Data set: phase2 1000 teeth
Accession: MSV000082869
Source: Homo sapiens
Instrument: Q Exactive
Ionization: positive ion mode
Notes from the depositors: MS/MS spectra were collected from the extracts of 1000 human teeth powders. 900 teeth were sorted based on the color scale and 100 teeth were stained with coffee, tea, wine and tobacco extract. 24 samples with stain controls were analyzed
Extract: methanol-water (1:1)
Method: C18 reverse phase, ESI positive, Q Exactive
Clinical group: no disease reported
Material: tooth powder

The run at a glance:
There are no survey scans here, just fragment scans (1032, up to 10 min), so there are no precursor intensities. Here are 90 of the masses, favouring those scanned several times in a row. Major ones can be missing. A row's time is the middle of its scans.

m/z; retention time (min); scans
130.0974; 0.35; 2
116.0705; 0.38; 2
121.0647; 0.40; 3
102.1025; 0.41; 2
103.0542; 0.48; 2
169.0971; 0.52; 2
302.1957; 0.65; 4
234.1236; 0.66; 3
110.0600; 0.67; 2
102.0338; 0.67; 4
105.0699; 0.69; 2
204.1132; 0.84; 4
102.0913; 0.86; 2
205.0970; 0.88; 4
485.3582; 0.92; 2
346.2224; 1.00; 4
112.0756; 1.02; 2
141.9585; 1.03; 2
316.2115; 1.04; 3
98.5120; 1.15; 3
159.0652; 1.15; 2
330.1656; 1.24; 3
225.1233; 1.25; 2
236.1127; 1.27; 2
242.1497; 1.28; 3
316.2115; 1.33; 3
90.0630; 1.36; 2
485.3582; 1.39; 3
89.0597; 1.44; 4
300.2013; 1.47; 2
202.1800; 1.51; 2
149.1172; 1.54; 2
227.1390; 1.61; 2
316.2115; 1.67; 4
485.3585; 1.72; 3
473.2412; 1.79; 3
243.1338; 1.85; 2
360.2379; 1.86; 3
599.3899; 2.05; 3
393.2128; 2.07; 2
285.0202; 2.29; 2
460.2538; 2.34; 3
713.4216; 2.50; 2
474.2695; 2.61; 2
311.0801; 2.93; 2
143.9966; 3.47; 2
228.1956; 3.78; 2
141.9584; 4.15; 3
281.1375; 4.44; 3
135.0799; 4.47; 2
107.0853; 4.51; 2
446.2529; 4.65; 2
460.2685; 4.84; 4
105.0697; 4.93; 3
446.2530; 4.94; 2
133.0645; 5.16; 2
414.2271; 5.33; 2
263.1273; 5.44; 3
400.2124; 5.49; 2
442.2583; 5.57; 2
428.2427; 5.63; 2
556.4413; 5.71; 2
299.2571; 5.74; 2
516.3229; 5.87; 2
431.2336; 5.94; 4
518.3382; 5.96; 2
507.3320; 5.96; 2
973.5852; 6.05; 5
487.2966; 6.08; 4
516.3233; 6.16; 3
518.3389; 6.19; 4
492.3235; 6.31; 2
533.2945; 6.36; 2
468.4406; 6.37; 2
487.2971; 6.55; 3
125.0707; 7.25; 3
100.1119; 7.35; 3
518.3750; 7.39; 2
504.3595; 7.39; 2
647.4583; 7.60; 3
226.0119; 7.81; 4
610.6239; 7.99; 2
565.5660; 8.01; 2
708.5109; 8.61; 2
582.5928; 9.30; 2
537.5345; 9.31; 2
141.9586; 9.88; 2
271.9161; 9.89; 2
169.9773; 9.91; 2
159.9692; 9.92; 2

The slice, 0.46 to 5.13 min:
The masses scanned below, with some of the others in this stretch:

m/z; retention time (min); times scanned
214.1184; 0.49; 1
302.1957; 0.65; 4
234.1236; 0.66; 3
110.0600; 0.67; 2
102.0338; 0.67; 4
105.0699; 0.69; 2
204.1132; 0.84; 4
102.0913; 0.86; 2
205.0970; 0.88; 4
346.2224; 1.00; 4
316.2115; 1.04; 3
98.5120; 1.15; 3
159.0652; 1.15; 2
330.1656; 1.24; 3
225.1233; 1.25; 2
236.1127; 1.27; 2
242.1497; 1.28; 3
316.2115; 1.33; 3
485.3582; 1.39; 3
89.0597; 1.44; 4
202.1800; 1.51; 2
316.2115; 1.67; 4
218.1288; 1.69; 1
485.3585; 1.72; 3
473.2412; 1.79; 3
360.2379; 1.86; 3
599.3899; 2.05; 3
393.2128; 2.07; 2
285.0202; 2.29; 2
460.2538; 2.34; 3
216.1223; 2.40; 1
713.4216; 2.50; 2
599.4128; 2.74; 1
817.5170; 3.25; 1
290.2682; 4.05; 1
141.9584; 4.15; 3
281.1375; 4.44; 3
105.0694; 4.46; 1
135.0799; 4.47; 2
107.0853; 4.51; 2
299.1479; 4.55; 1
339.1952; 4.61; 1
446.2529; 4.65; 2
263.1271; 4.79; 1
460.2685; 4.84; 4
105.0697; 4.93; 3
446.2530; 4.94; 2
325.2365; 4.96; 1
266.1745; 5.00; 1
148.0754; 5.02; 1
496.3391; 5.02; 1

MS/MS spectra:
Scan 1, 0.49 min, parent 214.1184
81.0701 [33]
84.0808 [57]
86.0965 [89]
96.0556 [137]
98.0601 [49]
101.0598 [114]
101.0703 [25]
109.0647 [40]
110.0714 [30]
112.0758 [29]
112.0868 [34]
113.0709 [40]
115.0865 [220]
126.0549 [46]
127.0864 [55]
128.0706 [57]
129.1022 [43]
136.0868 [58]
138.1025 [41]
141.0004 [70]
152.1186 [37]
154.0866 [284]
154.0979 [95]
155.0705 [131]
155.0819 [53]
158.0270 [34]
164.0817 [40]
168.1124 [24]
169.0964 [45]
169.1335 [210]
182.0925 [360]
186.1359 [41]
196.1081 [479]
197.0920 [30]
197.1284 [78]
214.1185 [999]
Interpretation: C9H16N3O3+; most likely C9H15N3O3 as [M+H]+. No structure assigned. Confidence 0.84.
Peak formulas, by exact mass:
- 81.0701 C6H9+
- 84.0808 C5H10N+
- 86.0965 C5H12N+
- 96.0556 C4H6N3+
- 98.0601 C5H8NO+
- 101.0598 C5H9O2+
- 101.0703 C4H9N2O+
- 109.0647 C7H9O+
- 110.0714 C5H8N3+
- 112.0758 C6H10NO+
- 112.0868 C5H10N3+
- 113.0709 C5H9N2O+
- 115.0865 C5H11N2O+ loss of C4H5NO2
- 126.0549 C6H8NO2+ loss of C3H8N2O
- 127.0864 C6H11N2O+ loss of C3H5NO2
- 128.0706 C6H10NO2+ loss of C3H6N2O
- 129.1022 C6H13N2O+ loss of C3H3NO2
- 136.0868 C7H10N3+ loss of C2H6O3
- 138.1025 C7H12N3+ loss of C2H4O3
- 152.1186 C8H14N3+ loss of CH2O3
- 154.0866 C8H12NO2+ loss of CH4N2O
- 154.0979 C7H12N3O+ loss of C2H4O2
- 155.0705 C8H11O3+ loss of CH5N3
- 155.0819 C7H11N2O2+ loss of C2H5NO
- 164.0817 C8H10N3O+
- 168.1124 C8H14N3O+ loss of CH2O2
- 169.0964 C8H13N2O2+ loss of CH3NO
- 182.0925 C8H12N3O2+ loss of CH4O
- 196.1081 C9H14N3O2+ loss of H2O
- 197.0920 C9H13N2O3+ loss of NH3
- 214.1185 C9H16N3O3+ precursor

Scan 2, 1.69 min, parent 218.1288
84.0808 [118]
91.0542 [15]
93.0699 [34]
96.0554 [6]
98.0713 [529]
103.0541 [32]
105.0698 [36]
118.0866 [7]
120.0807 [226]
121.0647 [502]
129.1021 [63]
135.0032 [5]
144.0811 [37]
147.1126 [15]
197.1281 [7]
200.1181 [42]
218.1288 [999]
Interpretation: Composition C12H16N3O+; not identified further. Confidence 0.98.
Peak formulas, by exact mass:
- 84.0808 C5H10N+
- 93.0699 C7H9+
- 98.0713 C4H8N3+
- 103.0541 C8H7+
- 105.0698 C8H9+
- 120.0807 C8H10N+ loss of C4H6N2O
- 121.0647 C8H9O+ loss of C4H7N3
- 129.1021 C6H13N2O+ loss of C6H3N
- 144.0811 C10H10N+ loss of C2H6N2O
- 200.1181 C12H14N3+ loss of H2O
- 218.1288 C12H16N3O+ precursor

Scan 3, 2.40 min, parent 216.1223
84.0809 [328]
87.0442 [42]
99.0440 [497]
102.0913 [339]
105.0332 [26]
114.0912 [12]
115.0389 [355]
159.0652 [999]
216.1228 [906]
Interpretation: Composition C10H18NO4+; not identified further. Confidence 0.99.
Peak formulas, by exact mass:
- 84.0809 C5H10N+
- 87.0442 C4H7O2+
- 99.0440 C5H7O2+
- 102.0913 C5H12NO+
- 115.0389 C5H7O3+
- 159.0652 C7H11O4+ loss of C3H7N
- 216.1228 C10H18NO4+ precursor

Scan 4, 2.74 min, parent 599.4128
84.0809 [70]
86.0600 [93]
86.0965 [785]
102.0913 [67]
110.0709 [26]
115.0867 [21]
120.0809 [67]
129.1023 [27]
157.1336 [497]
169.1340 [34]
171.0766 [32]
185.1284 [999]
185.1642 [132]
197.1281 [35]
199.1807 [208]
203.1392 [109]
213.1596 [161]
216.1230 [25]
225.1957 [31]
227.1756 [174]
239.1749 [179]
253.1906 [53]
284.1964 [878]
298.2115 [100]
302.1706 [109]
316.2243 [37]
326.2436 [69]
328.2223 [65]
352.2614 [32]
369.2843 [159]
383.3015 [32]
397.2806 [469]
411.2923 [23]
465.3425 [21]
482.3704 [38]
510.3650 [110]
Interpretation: C29H55N6O7+; most likely C29H54N6O7 as [M+H]+. No structure assigned. Confidence 0.92.
Peak formulas, by exact mass:
- 84.0809 C5H10N+
- 86.0600 C4H8NO+
- 86.0965 C5H12N+
- 102.0913 C5H12NO+
- 120.0809 C8H10N+
- 157.1336 C8H17N2O+
- 185.1284 C9H17N2O2+
- 185.1642 C10H21N2O+
- 199.1807 C11H23N2O+
- 203.1392 C9H19N2O3+
- 213.1596 C11H21N2O2+
- 227.1756 C12H23N2O2+
- 239.1749 C13H23N2O2+
- 253.1906 C14H25N2O2+
- 284.1964 C14H26N3O3+
- 298.2115 C15H28N3O3+
- 302.1706 C13H24N3O5+
- 326.2436 C17H32N3O3+
- 328.2223 C16H30N3O4+
- 397.2806 C20H37N4O4+
- 510.3650 C26H48N5O5+ loss of C3H7NO2

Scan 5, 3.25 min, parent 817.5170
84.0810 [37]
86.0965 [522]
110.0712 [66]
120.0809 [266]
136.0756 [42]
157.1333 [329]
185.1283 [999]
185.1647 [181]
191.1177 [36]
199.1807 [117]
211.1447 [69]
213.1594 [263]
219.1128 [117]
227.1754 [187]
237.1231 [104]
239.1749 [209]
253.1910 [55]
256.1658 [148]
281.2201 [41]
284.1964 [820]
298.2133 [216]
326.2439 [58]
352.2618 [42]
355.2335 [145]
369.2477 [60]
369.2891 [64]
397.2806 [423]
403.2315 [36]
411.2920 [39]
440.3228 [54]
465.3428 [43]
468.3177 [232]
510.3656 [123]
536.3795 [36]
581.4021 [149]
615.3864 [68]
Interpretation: C41H69N8O9+; most likely C41H68N8O9 as [M+H]+. No structure assigned. Confidence 0.98. Likely class: Polypeptides.
Peak formulas, by exact mass:
- 86.0965 C5H12N+
- 110.0712 C5H8N3+
- 120.0809 C8H10N+
- 136.0756 C8H10NO+
- 157.1333 C8H17N2O+
- 185.1283 C9H17N2O2+
- 185.1647 C10H21N2O+
- 199.1807 C11H23N2O+
- 211.1447 C11H19N2O2+
- 213.1594 C11H21N2O2+
- 219.1128 C12H15N2O2+
- 227.1754 C12H23N2O2+
- 237.1231 C12H17N2O3+
- 239.1749 C13H23N2O2+
- 253.1910 C14H25N2O2+
- 256.1658 C12H22N3O3+
- 281.2201 C12H25N8+
- 284.1964 C14H26N3O3+
- 298.2133 C15H28N3O3+
- 326.2439 C17H32N3O3+
- 369.2477 C17H37O8+
- 369.2891 C24H37N2O+
- 581.4021 C29H53N6O6+

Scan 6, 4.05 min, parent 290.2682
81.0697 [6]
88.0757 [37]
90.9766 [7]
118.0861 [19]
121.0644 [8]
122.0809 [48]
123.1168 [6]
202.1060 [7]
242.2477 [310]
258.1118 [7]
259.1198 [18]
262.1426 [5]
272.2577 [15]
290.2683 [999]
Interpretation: Composition C16H36NO3+; not identified further. Confidence 0.99. Likely class: Organonitrogen compounds.
Peak formulas, by exact mass:
- 88.0757 C4H10NO+
- 118.0861 C5H12NO2+
- 122.0809 C4H12NO3+
- 242.2477 C15H32NO+ loss of CH4O2
- 272.2577 C16H34NO2+ loss of H2O
- 290.2683 C16H36NO3+ precursor

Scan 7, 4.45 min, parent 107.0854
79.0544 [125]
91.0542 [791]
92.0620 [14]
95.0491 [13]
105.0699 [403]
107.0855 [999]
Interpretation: Composition C8H11+; not identified further. Confidence 1.00.
Peak formulas, by exact mass:
- 79.0544 C6H7+ loss of C2H4
- 91.0542 C7H7+ loss of CH4
- 107.0855 C8H11+ precursor
Possible structures for C8H12O [M+H-H2O]+ (probability):
- 2,5-dimethylcyclohexa-2,4-dien-1-ol, CC1=CC=C(C)C(O)C1, p=7%
- 1,5-dimethylcyclohexa-2,4-dien-1-ol, CC1=CC=CC(C)(O)C1, p=6%
- 1,4-dimethylcyclohexa-2,4-dien-1-ol, CC1=CCC(C)(O)C=C1, p=5%
- other, p=82%

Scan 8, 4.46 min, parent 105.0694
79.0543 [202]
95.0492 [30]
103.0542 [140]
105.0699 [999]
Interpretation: Composition C8H9+; not identified further. Confidence 1.00.
Peak formulas, by exact mass:
- 79.0543 C6H7+ loss of C2H2
- 105.0699 C8H9+ precursor

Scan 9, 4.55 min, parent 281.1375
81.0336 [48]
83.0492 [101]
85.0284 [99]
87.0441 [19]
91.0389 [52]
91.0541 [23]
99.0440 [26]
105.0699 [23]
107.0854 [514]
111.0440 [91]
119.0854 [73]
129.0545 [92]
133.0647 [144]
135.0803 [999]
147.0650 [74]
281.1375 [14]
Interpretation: Composition C15H21O5+; not identified further. Confidence 0.99.
Peak formulas, by exact mass:
- 81.0336 C5H5O+
- 83.0492 C5H7O+
- 85.0284 C4H5O2+
- 91.0389 C3H7O3+
- 107.0854 C8H11+
- 111.0440 C6H7O2+
- 119.0854 C9H11+
- 129.0545 C6H9O3+
- 133.0647 C9H9O+
- 135.0803 C9H11O+
- 147.0650 C6H11O4+
- 281.1375 C15H21O5+ precursor

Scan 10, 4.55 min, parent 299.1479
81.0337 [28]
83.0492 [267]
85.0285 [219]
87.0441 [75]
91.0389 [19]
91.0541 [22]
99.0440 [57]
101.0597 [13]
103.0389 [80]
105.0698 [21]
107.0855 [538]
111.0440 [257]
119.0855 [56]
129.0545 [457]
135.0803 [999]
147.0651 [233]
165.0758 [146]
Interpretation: C15H23O6+; most likely C15H22O6 as [M+H]+. No structure assigned. Confidence 0.98.
Peak formulas, by exact mass:
- 83.0492 C5H7O+
- 85.0285 C4H5O2+
- 87.0441 C4H7O2+
- 99.0440 C5H7O2+
- 103.0389 C4H7O3+
- 107.0855 C8H11+
- 111.0440 C6H7O2+
- 119.0855 C9H11+
- 129.0545 C6H9O3+
- 135.0803 C9H11O+
- 147.0651 C6H11O4+
- 165.0758 C6H13O5+
Possible structures for C15H22O6 [M+H]+ (probability):
- Cc1ccc(C2OCC(O)C(C(O)C(O)CO)O2)cc1C, p=11%
- Cc1ccc(C2OC(CO)C(O)C(C(O)CO)O2)cc1C, p=8%
- Cc1ccc(C2OCC(O)C(C(O)C(O)CO)O2)c(C)c1, p=6%
- other, p=75%

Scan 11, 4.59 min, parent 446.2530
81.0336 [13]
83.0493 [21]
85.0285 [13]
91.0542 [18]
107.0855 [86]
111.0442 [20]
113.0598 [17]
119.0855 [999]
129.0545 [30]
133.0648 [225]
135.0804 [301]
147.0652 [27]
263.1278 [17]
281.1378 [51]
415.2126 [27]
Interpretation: Composition C25H36NO6+; not identified further. Confidence 1.00.
Peak formulas, by exact mass:
- 107.0855 C8H11+
- 119.0855 C9H11+
- 133.0648 C9H9O+
- 135.0804 C9H11O+
- 281.1378 C15H21O5+

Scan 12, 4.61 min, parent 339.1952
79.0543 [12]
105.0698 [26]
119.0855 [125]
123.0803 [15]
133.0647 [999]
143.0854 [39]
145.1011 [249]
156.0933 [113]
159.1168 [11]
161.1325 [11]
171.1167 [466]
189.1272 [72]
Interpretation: Composition C22H27O3+; not identified further. Confidence 1.00. Likely class: Benzene and substituted derivatives.
Peak formulas, by exact mass:
- 119.0855 C9H11+
- 133.0647 C9H9O+
- 145.1011 C11H13+
- 156.0933 C12H12+•
- 171.1167 C13H15+
- 189.1272 C13H17O+

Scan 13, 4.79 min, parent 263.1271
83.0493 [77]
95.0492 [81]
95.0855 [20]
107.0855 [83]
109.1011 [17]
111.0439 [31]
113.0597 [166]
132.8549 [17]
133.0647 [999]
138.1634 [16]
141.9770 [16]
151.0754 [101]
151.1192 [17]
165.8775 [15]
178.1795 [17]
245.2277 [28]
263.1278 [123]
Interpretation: Composition C15H19O4+; not identified further. Confidence 1.00. Likely class: Benzene and substituted derivatives.
Peak formulas, by exact mass:
- 83.0493 C5H7O+
- 95.0492 C6H7O+
- 107.0855 C8H11+
- 113.0597 C6H9O2+
- 133.0647 C9H9O+
- 151.0754 C9H11O2+
- 263.1278 C15H19O4+ precursor

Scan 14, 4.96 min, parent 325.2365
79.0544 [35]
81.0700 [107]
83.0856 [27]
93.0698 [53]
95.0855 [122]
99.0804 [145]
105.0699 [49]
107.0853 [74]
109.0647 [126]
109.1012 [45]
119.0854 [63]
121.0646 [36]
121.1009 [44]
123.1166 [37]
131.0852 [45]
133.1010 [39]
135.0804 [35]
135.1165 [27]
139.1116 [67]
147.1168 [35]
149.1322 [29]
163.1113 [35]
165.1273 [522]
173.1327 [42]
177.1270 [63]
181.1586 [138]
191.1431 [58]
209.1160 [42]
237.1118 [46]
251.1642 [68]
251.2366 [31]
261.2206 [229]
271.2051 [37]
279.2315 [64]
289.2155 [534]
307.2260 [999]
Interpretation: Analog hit: FA 18:2;O | [M+H]+ | delta +27.9949 | +CO. (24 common, 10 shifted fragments) That gives C19H32O4 ([M+H]+). The formula is firmer than the structure.
Peak formulas, by exact mass:
- 79.0544 C6H7+
- 81.0700 C6H9+
- 83.0856 C6H11+
- 93.0698 C7H9+
- 95.0855 C7H11+
- 99.0804 C6H11O+
- 105.0699 C8H9+
- 107.0853 C8H11+
- 109.0647 C7H9O+
- 109.1012 C8H13+
- 119.0854 C9H11+
- 121.0646 C8H9O+
- 121.1009 C9H13+
- 123.1166 C9H15+
- 131.0852 C10H11+
- 133.1010 C10H13+
- 135.0804 C9H11O+
- 135.1165 C10H15+
- 139.1116 C9H15O+
- 147.1168 C11H15+
- 149.1322 C11H17+
- 163.1113 C11H15O+
- 165.1273 C11H17O+
- 173.1327 C13H17+
- 177.1270 C12H17O+
- 181.1586 C12H21O+
- 191.1431 C13H19O+
- 251.1642 C15H23O3+ loss of C4H10O
- 251.2366 C17H31O+ loss of C2H2O3
- 261.2206 C18H29O+ loss of CH2O2 + H2O
- 271.2051 C19H27O+ loss of 3 H2O
- 279.2315 C18H31O2+ loss of CH2O2
- 289.2155 C19H29O2+ loss of 2 H2O
- 307.2260 C19H31O3+ loss of H2O

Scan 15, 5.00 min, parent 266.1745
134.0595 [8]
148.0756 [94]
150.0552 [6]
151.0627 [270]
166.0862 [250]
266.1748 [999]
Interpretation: C15H24NO3+; most likely C15H23NO3 as [M+H]+. No structure assigned. Confidence 1.00.
Peak formulas, by exact mass:
- 148.0756 C9H10NO+
- 151.0627 C8H9NO2+•
- 166.0862 C9H12NO2+
- 266.1748 C15H24NO3+ precursor
Possible structures for C15H23NO3 [M+H]+ (probability):
- 2-butoxyethyl 4-(dimethylamino)benzoate, CCCCOCCOC(=O)c1ccc(N(C)C)cc1, p=46%
- 6-hydroxyhexyl 4-(dimethylamino)benzoate, CN(C)c1ccc(C(=O)OCCCCCCO)cc1, p=23%
- other, p=31%

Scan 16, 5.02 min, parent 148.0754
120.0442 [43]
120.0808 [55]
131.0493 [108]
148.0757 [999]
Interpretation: Composition C9H10NO+; not identified further. Confidence 1.00.
Peak formulas, by exact mass:
- 120.0442 C7H6NO+ loss of C2H4
- 120.0808 C8H10N+ loss of CO
- 131.0493 C9H7O+ loss of NH3
- 148.0757 C9H10NO+ precursor

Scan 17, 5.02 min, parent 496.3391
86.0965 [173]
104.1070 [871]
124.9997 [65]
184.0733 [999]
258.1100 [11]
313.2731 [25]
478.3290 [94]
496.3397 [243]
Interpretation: Level 3: LPC 16:0 | C24H50NO7P | [M+H]+.
Peak formulas, by exact mass:
- 86.0965 C5H12N+
- 104.1070 C5H14NO+
- 124.9997 C2H6O4P+
- 184.0733 C5H15NO4P+
- 478.3290 C24H49NO6P+ loss of H2O
- 496.3397 C24H51NO7P+ precursor

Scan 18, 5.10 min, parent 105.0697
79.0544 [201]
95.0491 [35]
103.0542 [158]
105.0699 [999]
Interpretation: Composition C8H9+; not identified further. Confidence 1.00.
Peak formulas, by exact mass:
- 79.0544 C6H7+ loss of C2H2
- 105.0699 C8H9+ precursor

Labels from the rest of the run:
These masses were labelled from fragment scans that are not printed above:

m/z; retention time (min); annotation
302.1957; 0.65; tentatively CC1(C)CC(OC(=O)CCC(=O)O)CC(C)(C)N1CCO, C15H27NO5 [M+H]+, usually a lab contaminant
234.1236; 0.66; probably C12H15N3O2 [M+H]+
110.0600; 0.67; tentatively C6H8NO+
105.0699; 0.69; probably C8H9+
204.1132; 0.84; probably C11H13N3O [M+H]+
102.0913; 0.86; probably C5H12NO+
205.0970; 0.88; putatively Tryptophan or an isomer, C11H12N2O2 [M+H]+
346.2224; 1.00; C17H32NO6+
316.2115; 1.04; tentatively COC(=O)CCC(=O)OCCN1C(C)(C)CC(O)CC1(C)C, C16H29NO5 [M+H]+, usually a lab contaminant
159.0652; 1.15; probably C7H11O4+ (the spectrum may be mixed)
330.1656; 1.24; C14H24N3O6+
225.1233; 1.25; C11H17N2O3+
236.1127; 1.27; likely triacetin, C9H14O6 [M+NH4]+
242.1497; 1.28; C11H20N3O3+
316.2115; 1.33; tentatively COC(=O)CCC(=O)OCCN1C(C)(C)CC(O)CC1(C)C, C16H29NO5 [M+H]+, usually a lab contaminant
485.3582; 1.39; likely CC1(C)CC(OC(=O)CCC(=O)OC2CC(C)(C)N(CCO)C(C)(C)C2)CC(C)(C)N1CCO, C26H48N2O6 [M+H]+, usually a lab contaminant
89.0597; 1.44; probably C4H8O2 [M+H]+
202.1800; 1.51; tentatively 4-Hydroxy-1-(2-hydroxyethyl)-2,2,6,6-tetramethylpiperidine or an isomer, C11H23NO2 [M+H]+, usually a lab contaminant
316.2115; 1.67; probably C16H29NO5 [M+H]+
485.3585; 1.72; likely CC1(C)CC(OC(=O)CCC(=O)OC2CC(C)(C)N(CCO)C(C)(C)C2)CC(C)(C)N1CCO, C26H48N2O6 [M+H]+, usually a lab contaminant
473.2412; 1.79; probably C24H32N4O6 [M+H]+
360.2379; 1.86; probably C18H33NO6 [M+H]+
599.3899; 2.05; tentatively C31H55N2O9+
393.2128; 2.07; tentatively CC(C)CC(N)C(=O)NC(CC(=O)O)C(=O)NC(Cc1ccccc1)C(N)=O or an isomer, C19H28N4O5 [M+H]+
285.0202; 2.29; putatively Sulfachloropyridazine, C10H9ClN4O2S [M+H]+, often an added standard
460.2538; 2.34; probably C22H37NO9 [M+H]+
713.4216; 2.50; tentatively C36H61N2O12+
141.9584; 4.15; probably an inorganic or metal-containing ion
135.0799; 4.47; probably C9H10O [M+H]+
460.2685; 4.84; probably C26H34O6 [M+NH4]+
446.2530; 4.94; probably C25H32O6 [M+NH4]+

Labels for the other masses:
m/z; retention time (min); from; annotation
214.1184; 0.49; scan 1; probably C9H15N3O3 [M+H]+
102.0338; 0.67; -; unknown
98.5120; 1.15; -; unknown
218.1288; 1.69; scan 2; C12H16N3O+
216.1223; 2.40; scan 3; C10H18NO4+
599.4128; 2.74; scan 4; probably C29H54N6O7 [M+H]+
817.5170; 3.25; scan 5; probably C41H68N8O9 [M+H]+
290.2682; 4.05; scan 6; C16H36NO3+
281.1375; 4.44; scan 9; C15H21O5+
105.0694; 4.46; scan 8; C8H9+
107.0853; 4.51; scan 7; C8H11+
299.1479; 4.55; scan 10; probably C15H22O6 [M+H]+
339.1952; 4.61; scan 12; C22H27O3+
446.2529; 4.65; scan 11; C25H36NO6+
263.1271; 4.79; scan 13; C15H19O4+
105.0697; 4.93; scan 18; C8H9+
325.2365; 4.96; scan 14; probably C19H32O4 [M+H]+
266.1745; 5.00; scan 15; probably C15H23NO3 [M+H]+
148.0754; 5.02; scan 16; C9H10NO+
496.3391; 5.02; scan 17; LPC 16:0, C24H50NO7P [M+H]+